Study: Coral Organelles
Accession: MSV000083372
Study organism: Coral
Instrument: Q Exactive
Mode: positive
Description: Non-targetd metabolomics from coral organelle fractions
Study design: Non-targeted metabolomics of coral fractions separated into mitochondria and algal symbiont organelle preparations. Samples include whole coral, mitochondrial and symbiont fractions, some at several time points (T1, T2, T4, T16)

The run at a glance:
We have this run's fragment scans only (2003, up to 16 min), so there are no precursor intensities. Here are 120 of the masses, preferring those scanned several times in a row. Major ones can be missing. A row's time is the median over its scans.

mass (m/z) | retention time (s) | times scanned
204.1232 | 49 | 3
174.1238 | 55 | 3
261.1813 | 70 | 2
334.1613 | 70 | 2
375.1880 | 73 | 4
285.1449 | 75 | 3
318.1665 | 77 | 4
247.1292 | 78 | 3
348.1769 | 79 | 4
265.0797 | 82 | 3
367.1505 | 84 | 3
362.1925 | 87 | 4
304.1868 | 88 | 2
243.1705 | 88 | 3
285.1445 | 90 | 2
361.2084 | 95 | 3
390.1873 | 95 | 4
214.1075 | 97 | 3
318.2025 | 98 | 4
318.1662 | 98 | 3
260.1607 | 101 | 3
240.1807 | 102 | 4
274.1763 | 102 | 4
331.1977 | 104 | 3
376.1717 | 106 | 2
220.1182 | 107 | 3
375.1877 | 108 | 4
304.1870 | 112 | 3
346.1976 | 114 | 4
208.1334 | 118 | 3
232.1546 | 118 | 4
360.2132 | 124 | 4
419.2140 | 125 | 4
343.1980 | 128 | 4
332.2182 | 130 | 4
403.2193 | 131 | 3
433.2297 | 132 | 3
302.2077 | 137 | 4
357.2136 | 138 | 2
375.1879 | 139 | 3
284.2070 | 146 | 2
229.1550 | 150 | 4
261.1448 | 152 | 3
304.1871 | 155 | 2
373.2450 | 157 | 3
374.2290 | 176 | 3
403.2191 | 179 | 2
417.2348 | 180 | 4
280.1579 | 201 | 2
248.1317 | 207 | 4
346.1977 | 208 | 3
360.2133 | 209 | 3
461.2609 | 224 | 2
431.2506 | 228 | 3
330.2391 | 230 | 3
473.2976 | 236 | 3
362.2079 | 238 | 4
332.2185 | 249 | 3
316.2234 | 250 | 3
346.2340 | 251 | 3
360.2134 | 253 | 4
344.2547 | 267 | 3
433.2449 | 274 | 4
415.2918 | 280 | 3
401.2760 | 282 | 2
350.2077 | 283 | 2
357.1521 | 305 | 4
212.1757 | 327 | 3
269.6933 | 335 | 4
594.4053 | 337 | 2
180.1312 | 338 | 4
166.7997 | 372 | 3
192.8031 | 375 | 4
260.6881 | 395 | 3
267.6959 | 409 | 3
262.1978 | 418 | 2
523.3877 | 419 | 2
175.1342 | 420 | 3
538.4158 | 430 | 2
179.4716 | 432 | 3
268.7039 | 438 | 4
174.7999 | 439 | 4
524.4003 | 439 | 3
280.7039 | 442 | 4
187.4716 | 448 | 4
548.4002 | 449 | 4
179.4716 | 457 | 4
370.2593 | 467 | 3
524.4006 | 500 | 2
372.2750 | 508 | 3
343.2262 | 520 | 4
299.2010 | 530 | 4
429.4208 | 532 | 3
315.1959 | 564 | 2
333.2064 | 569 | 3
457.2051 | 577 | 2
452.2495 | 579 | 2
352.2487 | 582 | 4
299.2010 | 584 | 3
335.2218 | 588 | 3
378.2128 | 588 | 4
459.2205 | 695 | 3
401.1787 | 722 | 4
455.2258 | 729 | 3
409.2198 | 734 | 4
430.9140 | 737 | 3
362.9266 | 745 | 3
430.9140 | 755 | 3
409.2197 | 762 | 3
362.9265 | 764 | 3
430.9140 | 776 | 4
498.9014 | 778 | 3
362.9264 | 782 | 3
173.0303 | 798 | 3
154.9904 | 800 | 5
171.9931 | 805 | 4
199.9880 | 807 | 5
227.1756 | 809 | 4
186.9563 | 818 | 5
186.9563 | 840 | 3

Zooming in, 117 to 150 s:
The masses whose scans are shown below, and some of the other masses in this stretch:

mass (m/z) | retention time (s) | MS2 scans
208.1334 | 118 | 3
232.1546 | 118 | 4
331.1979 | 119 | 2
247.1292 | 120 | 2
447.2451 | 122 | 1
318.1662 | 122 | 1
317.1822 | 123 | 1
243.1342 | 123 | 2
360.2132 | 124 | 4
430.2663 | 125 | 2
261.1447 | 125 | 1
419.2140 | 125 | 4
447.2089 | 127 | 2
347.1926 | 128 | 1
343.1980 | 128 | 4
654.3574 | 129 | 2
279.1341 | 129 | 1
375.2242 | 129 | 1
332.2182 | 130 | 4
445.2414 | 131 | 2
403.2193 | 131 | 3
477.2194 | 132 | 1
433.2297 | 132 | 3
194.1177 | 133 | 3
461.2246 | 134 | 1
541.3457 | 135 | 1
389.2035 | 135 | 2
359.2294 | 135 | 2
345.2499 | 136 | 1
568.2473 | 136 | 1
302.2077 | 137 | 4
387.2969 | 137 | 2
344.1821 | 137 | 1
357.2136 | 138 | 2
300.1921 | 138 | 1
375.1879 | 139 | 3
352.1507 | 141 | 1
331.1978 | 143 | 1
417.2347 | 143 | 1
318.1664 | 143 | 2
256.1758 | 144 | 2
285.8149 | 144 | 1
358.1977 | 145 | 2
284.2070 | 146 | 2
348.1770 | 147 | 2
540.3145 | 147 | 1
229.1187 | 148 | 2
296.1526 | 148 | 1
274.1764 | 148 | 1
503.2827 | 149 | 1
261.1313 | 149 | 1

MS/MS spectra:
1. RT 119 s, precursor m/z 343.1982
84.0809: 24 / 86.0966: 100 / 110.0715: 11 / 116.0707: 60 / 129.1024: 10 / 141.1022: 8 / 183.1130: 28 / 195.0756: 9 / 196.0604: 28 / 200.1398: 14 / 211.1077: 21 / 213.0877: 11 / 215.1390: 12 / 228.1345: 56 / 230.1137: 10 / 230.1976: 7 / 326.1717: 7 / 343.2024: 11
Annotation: [M+H]+ of C15H26N4O5; a weak lead is Leu-Asn-Pro, CC(C)CC(N)C(=O)NC(CC(N)=O)C(=O)N1CCCC1C(=O)O or something close to it.
Fragment ions:
- 84.0809: C5H10N+
- 86.0966: C5H12N+
- 110.0715: C5H8N3+
- 116.0707: C5H10NO2+
- 129.1024: C6H13N2O+
- 141.1022: C7H13N2O+
- 183.1130: C9H15N2O2+ (C6H12N2O3 lost)
- 196.0604: C9H10NO4+ (C6H17N3O lost)
- 200.1398: C9H18N3O2+ (C6H9NO3 lost)
- 211.1077: C10H15N2O3+ (C5H12N2O2 lost)
- 213.0877: C9H13N2O4+ (C6H14N2O lost)
- 215.1390: C10H19N2O3+ (C5H8N2O2 lost)
- 228.1345: C10H18N3O3+ (C5H9NO2 lost)
- 230.1137: C9H16N3O4+ (C6H11NO lost)
- 326.1717: C15H24N3O5+ (NH3 lost)

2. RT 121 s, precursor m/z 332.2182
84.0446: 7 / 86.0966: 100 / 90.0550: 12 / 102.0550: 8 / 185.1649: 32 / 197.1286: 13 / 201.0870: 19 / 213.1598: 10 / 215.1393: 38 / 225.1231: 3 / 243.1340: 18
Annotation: [M+H]+ of C15H29N3O5; a weak lead is Leu-Val-Thr, CC(C)CC(N)C(=O)NC(C(=O)NC(C(=O)O)C(C)O)C(C)C or something close to it.
Structure candidates for C15H29N3O5 [M+H]+, most likely first:
- 9% Leu-Val-Thr, CC(C)CC(N)C(=O)NC(C(=O)NC(C(=O)O)C(C)O)C(C)C
- 5% Val-Leu-Thr, CC(C)CC(NC(=O)C(N)C(C)C)C(=O)NC(C(=O)O)C(C)O
- 4% Ile-Val-Thr, CCC(C)C(N)C(=O)NC(C(=O)NC(C(=O)O)C(C)O)C(C)C
- 82% not listed
Fragment ions:
- 84.0446: C4H6NO+
- 86.0966: C5H12N+
- 90.0550: C3H8NO2+
- 102.0550: C4H8NO2+
- 185.1649: C10H21N2O+ (C5H9NO4 lost)
- 197.1286: C10H17N2O2+ (C5H13NO3 lost)
- 201.0870: C8H13N2O4+ (C7H17NO lost)
- 213.1598: C11H21N2O2+ (C4H9NO3 lost)
- 215.1393: C10H19N2O3+ (C5H11NO2 lost)
- 243.1340: C11H19N2O4+ (C4H11NO lost)

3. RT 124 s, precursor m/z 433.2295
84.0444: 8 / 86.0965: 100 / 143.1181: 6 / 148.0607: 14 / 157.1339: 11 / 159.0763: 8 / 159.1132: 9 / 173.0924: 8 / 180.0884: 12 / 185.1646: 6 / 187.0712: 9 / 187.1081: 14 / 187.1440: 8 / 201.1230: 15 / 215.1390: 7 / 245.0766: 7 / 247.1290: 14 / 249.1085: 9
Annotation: C18H33N4O8+; most likely C18H32N4O8 as [M+H]+. No structure assigned.
Fragment ions:
- 84.0444: C4H6NO+
- 86.0965: C5H12N+
- 143.1181: C7H15N2O+
- 148.0607: C5H10NO4+
- 157.1339: C8H17N2O+
- 159.0763: C6H11N2O3+
- 159.1132: C7H15N2O2+
- 173.0924: C7H13N2O3+
- 185.1646: C10H21N2O+
- 187.0712: C7H11N2O4+
- 187.1081: C8H15N2O3+
- 187.1440: C9H19N2O2+
- 201.1230: C9H17N2O3+
- 215.1390: C10H19N2O3+
- 245.0766: C9H13N2O6+ (C9H20N2O2 lost)
- 247.1290: C10H19N2O5+ (C8H14N2O3 lost)
- 249.1085: C9H17N2O6+ (C9H16N2O2 lost)

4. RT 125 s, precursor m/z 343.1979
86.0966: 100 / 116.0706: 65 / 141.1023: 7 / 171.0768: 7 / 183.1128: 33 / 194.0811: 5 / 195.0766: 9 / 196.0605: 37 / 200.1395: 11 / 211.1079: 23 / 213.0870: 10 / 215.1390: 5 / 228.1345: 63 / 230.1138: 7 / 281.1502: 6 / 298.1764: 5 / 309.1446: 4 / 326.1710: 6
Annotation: [M+H]+ of C15H26N4O5; a weak lead is Leu-Asn-Pro, CC(C)CC(N)C(=O)NC(CC(N)=O)C(=O)N1CCCC1C(=O)O or something close to it. Class: Polypeptides.
Fragment ions:
- 86.0966: C5H12N+
- 116.0706: C5H10NO2+
- 141.1023: C7H13N2O+
- 171.0768: C7H11N2O3+ (C8H16N2O2 lost)
- 183.1128: C9H15N2O2+ (C6H12N2O3 lost)
- 194.0811: C10H12NO3+ (C5H15N3O2 lost)
- 195.0766: C9H11N2O3+ (C6H16N2O2 lost)
- 196.0605: C9H10NO4+ (C6H17N3O lost)
- 200.1395: C9H18N3O2+ (C6H9NO3 lost)
- 211.1079: C10H15N2O3+ (C5H12N2O2 lost)
- 213.0870: C9H13N2O4+ (C6H14N2O lost)
- 215.1390: C10H19N2O3+ (C5H8N2O2 lost)
- 228.1345: C10H18N3O3+ (C5H9NO2 lost)
- 230.1138: C9H16N3O4+ (C6H11NO lost)
- 281.1502: C14H21N2O4+ (CH6N2O lost)
- 298.1764: C14H24N3O4+ (CH3NO lost)
- 326.1710: C15H24N3O5+ (NH3 lost)

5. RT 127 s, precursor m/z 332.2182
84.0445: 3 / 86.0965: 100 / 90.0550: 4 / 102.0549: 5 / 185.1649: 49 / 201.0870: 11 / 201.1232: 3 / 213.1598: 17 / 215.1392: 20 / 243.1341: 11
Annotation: [M+H]+ of C15H29N3O5; a weak lead is Leu-Val-Thr, CC(C)CC(N)C(=O)NC(C(=O)NC(C(=O)O)C(C)O)C(C)C or something close to it.
Structure candidates for C15H29N3O5 [M+H]+, most likely first:
- 9% Leu-Val-Thr, CC(C)CC(N)C(=O)NC(C(=O)NC(C(=O)O)C(C)O)C(C)C
- 5% Val-Leu-Thr, CC(C)CC(NC(=O)C(N)C(C)C)C(=O)NC(C(=O)O)C(C)O
- 4% Ile-Val-Thr, CCC(C)C(N)C(=O)NC(C(=O)NC(C(=O)O)C(C)O)C(C)C
- 82% not listed
Fragment ions:
- 86.0965: C5H12N+
- 90.0550: C3H8NO2+
- 102.0549: C4H8NO2+
- 185.1649: C10H21N2O+ (C5H9NO4 lost)
- 201.0870: C8H13N2O4+ (C7H17NO lost)
- 213.1598: C11H21N2O2+ (C4H9NO3 lost)
- 215.1392: C10H19N2O3+ (C5H11NO2 lost)
- 243.1341: C11H19N2O4+ (C4H11NO lost)

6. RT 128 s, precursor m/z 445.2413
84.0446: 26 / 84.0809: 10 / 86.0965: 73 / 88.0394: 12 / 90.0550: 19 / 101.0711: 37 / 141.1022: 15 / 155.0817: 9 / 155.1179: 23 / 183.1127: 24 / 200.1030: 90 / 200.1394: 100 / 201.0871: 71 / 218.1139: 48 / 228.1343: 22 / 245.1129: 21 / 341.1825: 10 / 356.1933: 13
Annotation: C18H33N6O7+; most likely C18H32N6O7 as [M+H]+. No structure assigned.
Fragment ions:
- 84.0446: C4H6NO+
- 84.0809: C5H10N+
- 86.0965: C5H12N+
- 88.0394: C3H6NO2+
- 90.0550: C3H8NO2+
- 101.0711: C4H9N2O+
- 141.1022: C7H13N2O+
- 155.0817: C7H11N2O2+
- 155.1179: C8H15N2O+
- 183.1127: C9H15N2O2+
- 200.1030: C8H14N3O3+
- 200.1394: C9H18N3O2+
- 201.0871: C8H13N2O4+
- 218.1139: C8H16N3O4+
- 228.1343: C10H18N3O3+
- 245.1129: C10H17N2O5+
- 341.1825: C15H25N4O5+ (C3H8N2O2 lost)
- 356.1933: C15H26N5O5+ (C3H7NO2 lost)

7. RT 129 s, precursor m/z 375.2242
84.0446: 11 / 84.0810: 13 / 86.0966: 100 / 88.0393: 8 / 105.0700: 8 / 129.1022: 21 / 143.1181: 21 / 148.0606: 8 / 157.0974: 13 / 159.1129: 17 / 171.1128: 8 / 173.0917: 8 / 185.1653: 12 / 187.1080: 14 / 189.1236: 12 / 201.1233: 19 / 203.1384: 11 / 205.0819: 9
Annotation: C16H31N4O6+; most likely C16H30N4O6 as [M+H]+. No structure assigned. A better scan would help confirm this.
Fragment ions:
- 84.0446: C4H6NO+
- 84.0810: C5H10N+
- 86.0966: C5H12N+
- 88.0393: C3H6NO2+
- 105.0700: C8H9+
- 129.1022: C6H13N2O+
- 143.1181: C7H15N2O+
- 148.0606: C5H10NO4+
- 157.0974: C7H13N2O2+
- 159.1129: C7H15N2O2+
- 171.1128: C8H15N2O2+
- 173.0917: C7H13N2O3+
- 185.1653: C10H21N2O+ (C6H10N2O5 lost)
- 187.1080: C8H15N2O3+ (C8H16N2O3 lost)
- 189.1236: C8H17N2O3+ (C8H14N2O3 lost)
- 201.1233: C9H17N2O3+ (C7H14N2O3 lost)
- 203.1384: C9H19N2O3+ (C7H12N2O3 lost)
- 205.0819: C7H13N2O5+ (C9H18N2O lost)

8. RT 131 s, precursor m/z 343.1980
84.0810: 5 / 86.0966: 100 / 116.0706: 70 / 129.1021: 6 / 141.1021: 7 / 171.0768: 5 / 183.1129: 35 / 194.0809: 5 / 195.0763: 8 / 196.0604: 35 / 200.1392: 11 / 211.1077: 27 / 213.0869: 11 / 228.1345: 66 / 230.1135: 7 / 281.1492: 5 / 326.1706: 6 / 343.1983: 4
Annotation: [M+H]+ of C15H26N4O5; a weak lead is Leu-Asn-Pro, CC(C)CC(N)C(=O)NC(CC(N)=O)C(=O)N1CCCC1C(=O)O or something close to it.
Fragment ions:
- 84.0810: C5H10N+
- 86.0966: C5H12N+
- 116.0706: C5H10NO2+
- 129.1021: C6H13N2O+
- 141.1021: C7H13N2O+
- 171.0768: C7H11N2O3+ (C8H16N2O2 lost)
- 183.1129: C9H15N2O2+ (C6H12N2O3 lost)
- 194.0809: C10H12NO3+ (C5H15N3O2 lost)
- 195.0763: C9H11N2O3+ (C6H16N2O2 lost)
- 196.0604: C9H10NO4+ (C6H17N3O lost)
- 200.1392: C9H18N3O2+ (C6H9NO3 lost)
- 211.1077: C10H15N2O3+ (C5H12N2O2 lost)
- 213.0869: C9H13N2O4+ (C6H14N2O lost)
- 228.1345: C10H18N3O3+ (C5H9NO2 lost)
- 230.1135: C9H16N3O4+ (C6H11NO lost)
- 281.1492: C14H21N2O4+ (CH6N2O lost)
- 326.1706: C15H24N3O5+ (NH3 lost)
- 343.1983: precursor

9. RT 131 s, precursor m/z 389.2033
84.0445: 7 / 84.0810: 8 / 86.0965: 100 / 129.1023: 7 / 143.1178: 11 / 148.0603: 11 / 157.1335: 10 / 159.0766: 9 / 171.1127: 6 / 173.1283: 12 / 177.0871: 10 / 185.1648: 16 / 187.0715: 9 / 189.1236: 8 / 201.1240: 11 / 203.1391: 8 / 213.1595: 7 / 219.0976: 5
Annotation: C16H29N4O7+; most likely C16H28N4O7 as [M+H]+. No structure assigned.
Fragment ions:
- 84.0445: C4H6NO+
- 84.0810: C5H10N+
- 86.0965: C5H12N+
- 129.1023: C6H13N2O+
- 143.1178: C7H15N2O+
- 148.0603: C5H10NO4+
- 157.1335: C8H17N2O+
- 159.0766: C6H11N2O3+
- 171.1127: C8H15N2O2+
- 173.1283: C8H17N2O2+
- 177.0871: C6H13N2O4+
- 185.1648: C10H21N2O+
- 187.0715: C7H11N2O4+
- 189.1236: C8H17N2O3+
- 201.1240: C9H17N2O3+ (C7H12N2O4 lost)
- 203.1391: C9H19N2O3+ (C7H10N2O4 lost)
- 213.1595: C11H21N2O2+ (C5H8N2O5 lost)
- 219.0976: C8H15N2O5+ (C8H14N2O2 lost)

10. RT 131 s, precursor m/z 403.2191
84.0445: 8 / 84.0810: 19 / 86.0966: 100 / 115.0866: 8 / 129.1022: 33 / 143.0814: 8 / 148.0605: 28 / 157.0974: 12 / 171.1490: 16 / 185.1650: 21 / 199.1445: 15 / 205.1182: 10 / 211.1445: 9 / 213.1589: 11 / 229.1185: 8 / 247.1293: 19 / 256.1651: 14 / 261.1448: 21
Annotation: [M+H]+ of C17H30N4O7; a weak lead is CC(C)CC(NC(=O)C(C)N)C(=O)NC(C)C(=O)NC(CCC(=O)O)C(=O)O or something close to it.
Fragment ions:
- 84.0445: C4H6NO+
- 84.0810: C5H10N+
- 86.0966: C5H12N+
- 115.0866: C5H11N2O+
- 129.1022: C6H13N2O+
- 143.0814: C6H11N2O2+
- 148.0605: C5H10NO4+
- 157.0974: C7H13N2O2+
- 171.1490: C9H19N2O+
- 185.1650: C10H21N2O+
- 199.1445: C10H19N2O2+
- 205.1182: C8H17N2O4+ (C9H14N2O3 lost)
- 211.1445: C11H19N2O2+ (C6H12N2O5 lost)
- 229.1185: C10H17N2O4+ (C7H14N2O3 lost)
- 247.1293: C10H19N2O5+ (C7H12N2O2 lost)
- 256.1651: C12H22N3O3+ (C5H9NO4 lost)
- 261.1448: C11H21N2O5+ (C6H10N2O2 lost)

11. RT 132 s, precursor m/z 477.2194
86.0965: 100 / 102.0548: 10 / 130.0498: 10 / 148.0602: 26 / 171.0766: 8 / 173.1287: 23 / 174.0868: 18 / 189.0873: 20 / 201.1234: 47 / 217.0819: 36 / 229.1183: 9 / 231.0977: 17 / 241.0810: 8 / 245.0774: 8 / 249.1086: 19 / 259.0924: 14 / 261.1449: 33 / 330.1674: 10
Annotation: Low-mass fragments fit 173.1287 C8H17N2O2+, 171.0766 C7H11N2O3+, 130.0498 C5H8NO3+, 102.0548 C4H8NO2+, 86.0965 C5H12N+. No confident formula. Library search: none.

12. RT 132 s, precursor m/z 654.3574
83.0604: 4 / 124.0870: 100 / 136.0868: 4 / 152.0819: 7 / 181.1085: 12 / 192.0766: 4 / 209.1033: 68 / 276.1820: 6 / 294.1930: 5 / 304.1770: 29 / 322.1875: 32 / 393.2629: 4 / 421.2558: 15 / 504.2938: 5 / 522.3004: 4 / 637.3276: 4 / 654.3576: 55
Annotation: C28H48N9O9+; most likely C28H47N9O9 as [M+H]+. No structure assigned.
Fragment ions:
- 124.0870: C6H10N3+
- 152.0819: C7H10N3O+
- 181.1085: C8H13N4O+
- 209.1033: C9H13N4O2+
- 276.1820: C14H22N5O+
- 294.1930: C14H24N5O2+
- 304.1770: C15H22N5O2+
- 322.1875: C15H24N5O3+
- 504.2938: C24H38N7O5+ (C4H10N2O4 lost)
- 522.3004: C19H40N9O8+ (C9H8O lost)
- 654.3576: precursor

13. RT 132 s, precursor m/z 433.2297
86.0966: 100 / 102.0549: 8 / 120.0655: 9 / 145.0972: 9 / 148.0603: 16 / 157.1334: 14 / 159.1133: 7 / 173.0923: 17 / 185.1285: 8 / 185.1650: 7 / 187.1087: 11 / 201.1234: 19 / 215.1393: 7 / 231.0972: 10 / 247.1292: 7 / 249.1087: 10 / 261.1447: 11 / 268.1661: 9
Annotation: C18H33N4O8+; most likely C18H32N4O8 as [M+H]+. No structure assigned.
Fragment ions:
- 86.0966: C5H12N+
- 102.0549: C4H8NO2+
- 120.0655: C4H10NO3+
- 145.0972: C6H13N2O2+
- 148.0603: C5H10NO4+
- 157.1334: C8H17N2O+
- 159.1133: C7H15N2O2+
- 173.0923: C7H13N2O3+
- 185.1285: C9H17N2O2+
- 185.1650: C10H21N2O+
- 187.1087: C8H15N2O3+
- 201.1234: C9H17N2O3+
- 215.1393: C10H19N2O3+
- 231.0972: C9H15N2O5+
- 247.1292: C10H19N2O5+ (C8H14N2O3 lost)
- 249.1087: C9H17N2O6+ (C9H16N2O2 lost)
- 261.1447: C11H21N2O5+ (C7H12N2O3 lost)
- 268.1661: C13H22N3O3+ (C5H11NO5 lost)

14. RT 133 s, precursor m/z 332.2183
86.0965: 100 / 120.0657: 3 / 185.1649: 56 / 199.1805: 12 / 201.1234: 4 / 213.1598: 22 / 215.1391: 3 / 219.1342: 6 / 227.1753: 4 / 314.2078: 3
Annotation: [M+H]+ of C15H29N3O5; a weak lead is Leu-Val-Thr, CC(C)CC(N)C(=O)NC(C(=O)NC(C(=O)O)C(C)O)C(C)C or something close to it.
Structure candidates for C15H29N3O5 [M+H]+, most likely first:
- 9% Leu-Val-Thr, CC(C)CC(N)C(=O)NC(C(=O)NC(C(=O)O)C(C)O)C(C)C
- 5% Val-Leu-Thr, CC(C)CC(NC(=O)C(N)C(C)C)C(=O)NC(C(=O)O)C(C)O
- 4% Ile-Val-Thr, CCC(C)C(N)C(=O)NC(C(=O)NC(C(=O)O)C(C)O)C(C)C
- 82% not listed
Fragment ions:
- 86.0965: C5H12N+
- 185.1649: C10H21N2O+ (C5H9NO4 lost)
- 199.1805: C11H23N2O+ (C4H7NO4 lost)
- 201.1234: C9H17N2O3+ (C6H13NO2 lost)
- 213.1598: C11H21N2O2+ (C4H9NO3 lost)
- 219.1342: C9H19N2O4+ (C6H11NO lost)
- 227.1753: C12H23N2O2+ (C3H7NO3 lost)

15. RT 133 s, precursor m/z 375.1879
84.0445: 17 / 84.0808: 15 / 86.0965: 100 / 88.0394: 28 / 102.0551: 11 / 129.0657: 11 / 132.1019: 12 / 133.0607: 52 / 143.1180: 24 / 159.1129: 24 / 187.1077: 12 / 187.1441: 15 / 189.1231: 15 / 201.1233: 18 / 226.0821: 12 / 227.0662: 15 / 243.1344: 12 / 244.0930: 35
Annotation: [M+H]+ of C15H26N4O7; a weak lead is Asp-Gln-Ile, CCC(C)C(NC(=O)C(CCC(N)=O)NC(=O)C(N)CC(=O)O)C(=O)O or something close to it.
Fragment ions:
- 84.0445: C4H6NO+
- 84.0808: C5H10N+
- 86.0965: C5H12N+
- 88.0394: C3H6NO2+
- 102.0551: C4H8NO2+
- 129.0657: C5H9N2O2+
- 132.1019: C6H14NO2+
- 133.0607: C4H9N2O3+
- 143.1180: C7H15N2O+
- 159.1129: C7H15N2O2+
- 187.1077: C8H15N2O3+ (C7H12N2O4 lost)
- 187.1441: C9H19N2O2+ (C6H8N2O5 lost)
- 189.1231: C8H17N2O3+ (C7H10N2O4 lost)
- 201.1233: C9H17N2O3+ (C6H10N2O4 lost)
- 226.0821: C9H12N3O4+ (C6H15NO3 lost)
- 227.0662: C9H11N2O5+ (C6H16N2O2 lost)
- 243.1344: C11H19N2O4+ (C4H8N2O3 lost)
- 244.0930: C9H14N3O5+ (C6H13NO2 lost)

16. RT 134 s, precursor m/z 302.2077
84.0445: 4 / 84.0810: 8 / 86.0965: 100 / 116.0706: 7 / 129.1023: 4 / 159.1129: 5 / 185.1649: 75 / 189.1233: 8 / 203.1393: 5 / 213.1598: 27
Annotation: C14H28N3O4+; most likely C14H27N3O4 as [M+H]+. No structure assigned.
Fragment ions:
- 84.0810: C5H10N+
- 86.0965: C5H12N+
- 116.0706: C5H10NO2+ (C9H18N2O2 lost)
- 129.1023: C6H13N2O+ (C8H15NO3 lost)
- 159.1129: C7H15N2O2+ (C7H13NO2 lost)
- 185.1649: C10H21N2O+ (C4H7NO3 lost)
- 189.1233: C8H17N2O3+ (C6H11NO lost)
- 203.1393: C9H19N2O3+ (C5H9NO lost)
- 213.1598: C11H21N2O2+ (C3H7NO2 lost)

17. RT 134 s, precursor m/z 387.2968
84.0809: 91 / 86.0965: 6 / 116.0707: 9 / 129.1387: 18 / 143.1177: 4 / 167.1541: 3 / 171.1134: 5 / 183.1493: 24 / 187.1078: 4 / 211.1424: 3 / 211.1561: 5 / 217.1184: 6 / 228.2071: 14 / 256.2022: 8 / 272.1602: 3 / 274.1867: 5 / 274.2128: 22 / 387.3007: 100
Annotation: Candidate ion formulas, none certain: C19H39N4O4+ 0.63. Top candidate: [M+H]+ of C19H38N4O4. Assuming C19H39N4O4+: fragments: 274.2128 C13H28N3O3+, 256.2022 C13H26N3O2+, 228.2071 C12H26N3O+, 217.1184 C9H17N2O4+, 211.1561 C10H19N4O+, 183.1493 C10H19N2O+, 171.1134 C8H15N2O2+, 143.1177 C7H15N2O+, 129.1387 C7H17N2+, 116.0707 C5H10NO2+, 86.0965 C5H12N+, 84.0809 C5H10N+. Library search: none.

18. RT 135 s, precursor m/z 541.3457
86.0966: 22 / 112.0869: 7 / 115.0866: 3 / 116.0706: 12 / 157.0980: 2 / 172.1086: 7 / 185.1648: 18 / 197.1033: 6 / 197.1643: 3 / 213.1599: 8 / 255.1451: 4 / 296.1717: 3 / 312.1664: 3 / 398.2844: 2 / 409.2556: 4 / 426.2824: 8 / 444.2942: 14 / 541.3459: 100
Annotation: Low-mass fragments fit 172.1086 C7H14N3O2+, 116.0706 C5H10NO2+, 115.0866 C5H11N2O+, 112.0869 C5H10N3+, 86.0966 C5H12N+. No confident formula. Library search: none.

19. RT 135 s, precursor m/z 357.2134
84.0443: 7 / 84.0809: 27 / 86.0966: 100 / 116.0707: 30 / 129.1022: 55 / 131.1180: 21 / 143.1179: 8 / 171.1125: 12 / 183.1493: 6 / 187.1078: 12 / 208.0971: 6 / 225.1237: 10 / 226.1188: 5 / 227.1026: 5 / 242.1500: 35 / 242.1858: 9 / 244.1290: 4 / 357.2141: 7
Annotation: C16H29N4O5+; most likely C16H28N4O5 as [M+H]+. No structure assigned.
Structure candidates for C16H28N4O5 [M+H]+, most likely first:
- 29% Ile-Gln-Pro, CCC(C)C(N)C(=O)NC(CCC(N)=O)C(=O)N1CCCC1C(=O)O
- 6% Leu-Gln-Pro, CC(C)CC(N)C(=O)NC(CCC(N)=O)C(=O)N1CCCC1C(=O)O
- 65% not listed
Fragment ions:
- 84.0443: C4H6NO+
- 84.0809: C5H10N+
- 86.0966: C5H12N+
- 116.0707: C5H10NO2+
- 129.1022: C6H13N2O+
- 131.1180: C6H15N2O+
- 143.1179: C7H15N2O+
- 171.1125: C8H15N2O2+ (C8H14N2O3 lost)
- 183.1493: C10H19N2O+ (C6H10N2O4 lost)
- 187.1078: C8H15N2O3+ (C8H14N2O2 lost)
- 208.0971: C11H14NO3+ (C5H15N3O2 lost)
- 225.1237: C11H17N2O3+ (C5H12N2O2 lost)
- 226.1188: C10H16N3O3+ (C6H13NO2 lost)
- 227.1026: C10H15N2O4+ (C6H14N2O lost)
- 242.1500: C11H20N3O3+ (C5H9NO2 lost)
- 242.1858: C12H24N3O2+ (C4H5NO3 lost)
- 357.2141: precursor

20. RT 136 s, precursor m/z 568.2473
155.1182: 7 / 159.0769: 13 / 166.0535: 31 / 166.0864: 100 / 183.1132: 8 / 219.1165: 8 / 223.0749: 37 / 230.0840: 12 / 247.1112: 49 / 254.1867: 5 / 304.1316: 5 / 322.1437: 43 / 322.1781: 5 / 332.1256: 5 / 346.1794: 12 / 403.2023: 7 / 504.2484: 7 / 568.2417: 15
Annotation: Low-mass fragments fit 166.0864 C9H12NO2+, 159.0769 C6H11N2O3+, 155.1182 C8H15N2O+. No confident formula. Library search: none.

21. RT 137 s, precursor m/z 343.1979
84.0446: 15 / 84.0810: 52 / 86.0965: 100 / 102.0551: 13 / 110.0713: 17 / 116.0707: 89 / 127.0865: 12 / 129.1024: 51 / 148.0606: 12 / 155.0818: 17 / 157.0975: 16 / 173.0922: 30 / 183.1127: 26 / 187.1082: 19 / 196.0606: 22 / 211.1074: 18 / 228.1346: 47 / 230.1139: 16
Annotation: Ion formula probably C15H27N4O5+. The call may need more than this one scan.
Structure candidates for C15H26N4O5 [M+H]+, most likely first:
- 6% Asn-Ile-Pro, CCC(C)C(NC(=O)C(N)CC(N)=O)C(=O)N1CCCC1C(=O)O
- 5% Asn-Leu-Pro, CC(C)CC(NC(=O)C(N)CC(N)=O)C(=O)N1CCCC1C(=O)O
- 89% not listed
Fragment ions:
- 84.0446: C4H6NO+
- 84.0810: C5H10N+
- 86.0965: C5H12N+
- 102.0551: C4H8NO2+
- 110.0713: C5H8N3+
- 116.0707: C5H10NO2+
- 127.0865: C6H11N2O+
- 129.1024: C6H13N2O+
- 148.0606: C5H10NO4+ (C10H17N3O lost)
- 155.0818: C7H11N2O2+ (C8H16N2O3 lost)
- 157.0975: C7H13N2O2+ (C8H14N2O3 lost)
- 173.0922: C7H13N2O3+ (C8H14N2O2 lost)
- 183.1127: C9H15N2O2+ (C6H12N2O3 lost)
- 187.1082: C8H15N2O3+ (C7H12N2O2 lost)
- 196.0606: C9H10NO4+ (C6H17N3O lost)
- 211.1074: C10H15N2O3+ (C5H12N2O2 lost)
- 228.1346: C10H18N3O3+ (C5H9NO2 lost)
- 230.1139: C9H16N3O4+ (C6H11NO lost)

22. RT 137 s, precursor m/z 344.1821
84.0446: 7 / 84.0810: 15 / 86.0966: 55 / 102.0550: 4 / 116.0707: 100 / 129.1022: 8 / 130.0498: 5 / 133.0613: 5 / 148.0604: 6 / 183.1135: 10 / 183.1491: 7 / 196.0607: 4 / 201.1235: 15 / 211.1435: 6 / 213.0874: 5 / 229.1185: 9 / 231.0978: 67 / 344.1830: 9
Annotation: C15H26N3O6+; most likely C15H25N3O6 as [M+H]+. No structure assigned.
Structure candidates for C15H25N3O6 [M+H]+, most likely first:
- 18% Ile-Asp-Pro, CCC(C)C(N)C(=O)NC(CC(=O)O)C(=O)N1CCCC1C(=O)O
- 17% Leu-Asp-Pro, CC(C)CC(N)C(=O)NC(CC(=O)O)C(=O)N1CCCC1C(=O)O
- 65% not listed
Fragment ions:
- 84.0446: C4H6NO+
- 84.0810: C5H10N+
- 86.0966: C5H12N+
- 116.0707: C5H10NO2+
- 129.1022: C6H13N2O+
- 130.0498: C5H8NO3+
- 133.0613: C4H9N2O3+
- 148.0604: C5H10NO4+ (C10H16N2O2 lost)
- 183.1135: C9H15N2O2+ (C6H11NO4 lost)
- 183.1491: C10H19N2O+ (C5H7NO5 lost)
- 196.0607: C9H10NO4+ (C6H16N2O2 lost)
- 201.1235: C9H17N2O3+ (C6H9NO3 lost)
- 211.1435: C11H19N2O2+ (C4H7NO4 lost)
- 213.0874: C9H13N2O4+ (C6H13NO2 lost)
- 229.1185: C10H17N2O4+ (C5H9NO2 lost)
- 231.0978: C9H15N2O5+ (C6H11NO lost)
- 344.1830: precursor

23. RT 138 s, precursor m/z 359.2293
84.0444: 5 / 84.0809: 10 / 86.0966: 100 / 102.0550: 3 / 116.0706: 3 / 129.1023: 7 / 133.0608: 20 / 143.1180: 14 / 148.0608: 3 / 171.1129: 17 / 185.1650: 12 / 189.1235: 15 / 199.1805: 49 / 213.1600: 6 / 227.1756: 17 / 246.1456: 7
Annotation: C16H31N4O5+; most likely C16H30N4O5 as [M+H]+. No structure assigned. Class: Polypeptides.
Fragment ions:
- 84.0444: C4H6NO+
- 84.0809: C5H10N+
- 86.0966: C5H12N+
- 129.1023: C6H13N2O+
- 133.0608: C4H9N2O3+
- 143.1180: C7H15N2O+
- 171.1129: C8H15N2O2+ (C8H16N2O3 lost)
- 185.1650: C10H21N2O+ (C6H10N2O4 lost)
- 189.1235: C8H17N2O3+ (C8H14N2O2 lost)
- 199.1805: C11H23N2O+ (C5H8N2O4 lost)
- 213.1600: C11H21N2O2+ (C5H10N2O3 lost)
- 227.1756: C12H23N2O2+ (C4H8N2O3 lost)
- 246.1456: C10H20N3O4+ (C6H11NO lost)

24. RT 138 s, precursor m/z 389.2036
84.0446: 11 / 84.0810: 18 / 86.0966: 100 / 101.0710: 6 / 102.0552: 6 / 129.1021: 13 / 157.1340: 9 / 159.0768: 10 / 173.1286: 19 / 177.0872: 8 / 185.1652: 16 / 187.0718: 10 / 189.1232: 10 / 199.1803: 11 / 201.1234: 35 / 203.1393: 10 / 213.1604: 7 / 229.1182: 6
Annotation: C16H29N4O7+; most likely C16H28N4O7 as [M+H]+. No structure assigned.
Fragment ions:
- 84.0446: C4H6NO+
- 84.0810: C5H10N+
- 86.0966: C5H12N+
- 101.0710: C4H9N2O+
- 102.0552: C4H8NO2+
- 129.1021: C6H13N2O+
- 157.1340: C8H17N2O+
- 159.0768: C6H11N2O3+
- 173.1286: C8H17N2O2+
- 177.0872: C6H13N2O4+
- 185.1652: C10H21N2O+
- 187.0718: C7H11N2O4+
- 189.1232: C8H17N2O3+
- 199.1803: C11H23N2O+ (C5H6N2O6 lost)
- 201.1234: C9H17N2O3+ (C7H12N2O4 lost)
- 203.1393: C9H19N2O3+ (C7H10N2O4 lost)
- 213.1604: C11H21N2O2+ (C5H8N2O5 lost)
- 229.1182: C10H17N2O4+ (C6H12N2O3 lost)

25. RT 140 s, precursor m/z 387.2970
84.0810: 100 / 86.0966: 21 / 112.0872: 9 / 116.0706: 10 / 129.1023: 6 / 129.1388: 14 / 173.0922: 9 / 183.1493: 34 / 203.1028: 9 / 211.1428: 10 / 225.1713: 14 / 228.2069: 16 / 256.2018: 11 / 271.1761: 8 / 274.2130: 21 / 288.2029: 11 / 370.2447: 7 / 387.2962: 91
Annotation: C19H39N4O4+; most likely C19H38N4O4 as [M+H]+. No structure assigned.
Fragment ions:
- 84.0810: C5H10N+
- 86.0966: C5H12N+
- 112.0872: C5H10N3+
- 116.0706: C5H10NO2+
- 129.1023: C6H13N2O+
- 129.1388: C7H17N2+
- 173.0922: C7H13N2O3+
- 183.1493: C10H19N2O+
- 203.1028: C8H15N2O4+ (C11H24N2 lost)
- 225.1713: C11H21N4O+ (C8H18O3 lost)
- 228.2069: C12H26N3O+ (C7H13NO3 lost)
- 256.2018: C13H26N3O2+ (C6H13NO2 lost)
- 271.1761: C12H23N4O3+ (C7H16O lost)
- 274.2130: C13H28N3O3+ (C6H11NO lost)
- 387.2962: precursor

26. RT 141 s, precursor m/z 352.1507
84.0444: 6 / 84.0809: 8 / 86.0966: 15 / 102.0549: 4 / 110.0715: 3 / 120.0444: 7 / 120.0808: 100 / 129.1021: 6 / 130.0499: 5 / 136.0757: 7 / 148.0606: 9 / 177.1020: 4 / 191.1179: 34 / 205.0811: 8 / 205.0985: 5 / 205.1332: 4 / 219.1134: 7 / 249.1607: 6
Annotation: Likely Phe-Gly-Glu, NC(Cc1ccccc1)C(=O)NCC(=O)NC(CCC(=O)O)C(=O)O or a close isomer (C16H21N3O6, [M+H]+). Class: Polypeptides.
Fragment ions:
- 84.0444: C4H6NO+
- 84.0809: C5H10N+
- 86.0966: C5H12N+
- 102.0549: C4H8NO2+
- 120.0444: C7H6NO+
- 120.0808: C8H10N+
- 129.1021: C6H13N2O+
- 130.0499: C5H8NO3+
- 136.0757: C8H10NO+
- 148.0606: C5H10NO4+
- 191.1179: C11H15N2O+ (C5H7NO5 lost)
- 205.0811: C7H13N2O5+ (C9H9NO lost)
- 219.1134: C12H15N2O2+ (C4H7NO4 lost)
- 249.1607: C14H21N2O2+ (C2HNO4 lost)

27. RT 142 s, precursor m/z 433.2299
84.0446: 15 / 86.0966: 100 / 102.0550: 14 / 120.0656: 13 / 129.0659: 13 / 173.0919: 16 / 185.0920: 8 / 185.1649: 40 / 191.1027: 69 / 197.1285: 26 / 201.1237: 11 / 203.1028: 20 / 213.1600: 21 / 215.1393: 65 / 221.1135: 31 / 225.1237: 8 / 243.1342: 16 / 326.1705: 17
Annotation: C18H33N4O8+; most likely C18H32N4O8 as [M+H]+. No structure assigned.
Fragment ions:
- 84.0446: C4H6NO+
- 86.0966: C5H12N+
- 102.0550: C4H8NO2+
- 120.0656: C4H10NO3+
- 129.0659: C5H9N2O2+
- 173.0919: C7H13N2O3+
- 185.0920: C8H13N2O3+
- 185.1649: C10H21N2O+
- 191.1027: C7H15N2O4+
- 197.1285: C10H17N2O2+
- 201.1237: C9H17N2O3+
- 203.1028: C8H15N2O4+
- 213.1600: C11H21N2O2+
- 215.1393: C10H19N2O3+
- 221.1135: C8H17N2O5+
- 225.1237: C11H17N2O3+
- 243.1342: C11H19N2O4+ (C7H14N2O4 lost)
- 326.1705: C15H24N3O5+ (C3H9NO3 lost)

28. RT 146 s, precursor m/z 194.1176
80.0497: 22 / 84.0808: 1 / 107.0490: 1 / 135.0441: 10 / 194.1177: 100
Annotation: C11H16NO2+; most likely C11H15NO2 as [M+H]+. No structure assigned.
Fragment ions:
- 80.0497: C5H6N+ (C6H10O2 lost)
- 84.0808: C5H10N+ (C6H6O2 lost)
- 135.0441: C8H7O2+ (C3H9N lost)
- 194.1177: precursor

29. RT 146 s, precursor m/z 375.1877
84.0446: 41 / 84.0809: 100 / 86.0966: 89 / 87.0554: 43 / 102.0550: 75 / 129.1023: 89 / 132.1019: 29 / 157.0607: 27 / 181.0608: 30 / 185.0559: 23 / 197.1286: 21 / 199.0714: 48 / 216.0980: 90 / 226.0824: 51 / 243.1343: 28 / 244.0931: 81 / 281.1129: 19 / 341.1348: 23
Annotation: C15H27N4O7+; most likely C15H26N4O7 as [M+H]+. No structure assigned.
Structure candidates for C15H26N4O7 [M+H]+, most likely first:
- 9% Asn-Glu-Ile, CCC(C)C(NC(=O)C(CCC(=O)O)NC(=O)C(N)CC(N)=O)C(=O)O
- 6% Asn-Glu-Leu, CC(C)CC(NC(=O)C(CCC(=O)O)NC(=O)C(N)CC(N)=O)C(=O)O
- 85% not listed
Fragment ions:
- 84.0446: C4H6NO+
- 84.0809: C5H10N+
- 86.0966: C5H12N+
- 87.0554: C3H7N2O+
- 102.0550: C4H8NO2+
- 129.1023: C6H13N2O+
- 132.1019: C6H14NO2+
- 157.0607: C6H9N2O3+
- 181.0608: C8H9N2O3+ (C7H18N2O4 lost)
- 185.0559: C7H9N2O4+ (C8H18N2O3 lost)
- 197.1286: C10H17N2O2+ (C5H10N2O5 lost)
- 199.0714: C8H11N2O4+ (C7H16N2O3 lost)
- 216.0980: C8H14N3O4+ (C7H13NO3 lost)
- 226.0824: C9H12N3O4+ (C6H15NO3 lost)
- 243.1343: C11H19N2O4+ (C4H8N2O3 lost)
- 244.0931: C9H14N3O5+ (C6H13NO2 lost)
- 281.1129: C13H17N2O5+

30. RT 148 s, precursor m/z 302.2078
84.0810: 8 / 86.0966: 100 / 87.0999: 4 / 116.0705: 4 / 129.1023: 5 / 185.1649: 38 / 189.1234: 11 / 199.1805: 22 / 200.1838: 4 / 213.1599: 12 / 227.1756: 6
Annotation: C14H28N3O4+; most likely C14H27N3O4 as [M+H]+. No structure assigned.
Fragment ions:
- 84.0810: C5H10N+
- 86.0966: C5H12N+
- 116.0705: C5H10NO2+ (C9H18N2O2 lost)
- 129.1023: C6H13N2O+ (C8H15NO3 lost)
- 185.1649: C10H21N2O+ (C4H7NO3 lost)
- 189.1234: C8H17N2O3+ (C6H11NO lost)
- 199.1805: C11H23N2O+ (C3H5NO3 lost)
- 213.1599: C11H21N2O2+ (C3H7NO2 lost)
- 227.1756: C12H23N2O2+ (C2H5NO2 lost)

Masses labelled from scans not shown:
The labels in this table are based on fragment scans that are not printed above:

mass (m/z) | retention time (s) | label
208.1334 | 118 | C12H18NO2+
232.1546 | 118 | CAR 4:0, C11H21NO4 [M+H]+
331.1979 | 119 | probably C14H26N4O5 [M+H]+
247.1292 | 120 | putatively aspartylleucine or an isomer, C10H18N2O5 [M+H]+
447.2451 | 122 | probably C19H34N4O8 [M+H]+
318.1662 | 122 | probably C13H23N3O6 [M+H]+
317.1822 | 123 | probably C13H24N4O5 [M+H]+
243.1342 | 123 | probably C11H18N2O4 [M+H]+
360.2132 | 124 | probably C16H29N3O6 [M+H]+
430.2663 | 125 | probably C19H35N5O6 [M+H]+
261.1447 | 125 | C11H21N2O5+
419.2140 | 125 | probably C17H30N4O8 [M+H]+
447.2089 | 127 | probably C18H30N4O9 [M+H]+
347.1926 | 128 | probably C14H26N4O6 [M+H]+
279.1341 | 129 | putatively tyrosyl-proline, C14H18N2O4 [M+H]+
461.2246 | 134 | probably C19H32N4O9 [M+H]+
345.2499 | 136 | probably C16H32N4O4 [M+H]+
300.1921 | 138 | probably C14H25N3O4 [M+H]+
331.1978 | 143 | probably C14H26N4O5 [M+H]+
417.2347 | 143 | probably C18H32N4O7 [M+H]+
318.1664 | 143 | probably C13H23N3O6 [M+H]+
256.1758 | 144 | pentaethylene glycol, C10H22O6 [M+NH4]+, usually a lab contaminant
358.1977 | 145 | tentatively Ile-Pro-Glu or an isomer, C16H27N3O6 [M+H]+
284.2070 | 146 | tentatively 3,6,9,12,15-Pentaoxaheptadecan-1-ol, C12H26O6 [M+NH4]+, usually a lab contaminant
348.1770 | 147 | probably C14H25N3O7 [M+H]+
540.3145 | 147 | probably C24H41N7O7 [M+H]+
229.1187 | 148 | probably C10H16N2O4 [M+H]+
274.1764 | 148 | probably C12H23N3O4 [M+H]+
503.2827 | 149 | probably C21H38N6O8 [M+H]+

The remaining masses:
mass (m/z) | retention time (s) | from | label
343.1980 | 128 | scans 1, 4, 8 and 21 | tentatively Leu-Asn-Pro or an isomer, C15H26N4O5 [M+H]+
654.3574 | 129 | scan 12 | probably C28H47N9O9 [M+H]+
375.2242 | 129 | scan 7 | probably C16H30N4O6 [M+H]+
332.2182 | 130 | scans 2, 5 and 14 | tentatively Leu-Val-Thr or an isomer, C15H29N3O5 [M+H]+
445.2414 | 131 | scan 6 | probably C18H32N6O7 [M+H]+
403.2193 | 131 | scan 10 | tentatively CC(C)CC(NC(=O)C(C)N)C(=O)NC(C)C(=O)NC(CCC(=O)O)C(=O)O or an isomer, C17H30N4O7 [M+H]+
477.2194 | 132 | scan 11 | unassigned
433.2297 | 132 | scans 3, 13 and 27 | probably C18H32N4O8 [M+H]+
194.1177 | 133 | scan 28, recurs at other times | probably C11H15NO2 [M+H]+ (perhaps background, or a peak's tail)
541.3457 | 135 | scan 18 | unassigned
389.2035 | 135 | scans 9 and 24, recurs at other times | probably C16H28N4O7 [M+H]+ (perhaps background, or a peak's tail)
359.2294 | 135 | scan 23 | probably C16H30N4O5 [M+H]+
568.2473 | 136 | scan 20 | unassigned
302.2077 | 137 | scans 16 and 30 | probably C14H27N3O4 [M+H]+
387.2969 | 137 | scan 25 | probably C19H38N4O4 [M+H]+
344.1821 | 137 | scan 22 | probably C15H25N3O6 [M+H]+
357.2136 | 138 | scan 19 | probably C16H28N4O5 [M+H]+
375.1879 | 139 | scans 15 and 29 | tentatively Asp-Gln-Ile or an isomer, C15H26N4O7 [M+H]+
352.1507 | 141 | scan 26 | likely Phe-Gly-Glu or an isomer, C16H21N3O6 [M+H]+
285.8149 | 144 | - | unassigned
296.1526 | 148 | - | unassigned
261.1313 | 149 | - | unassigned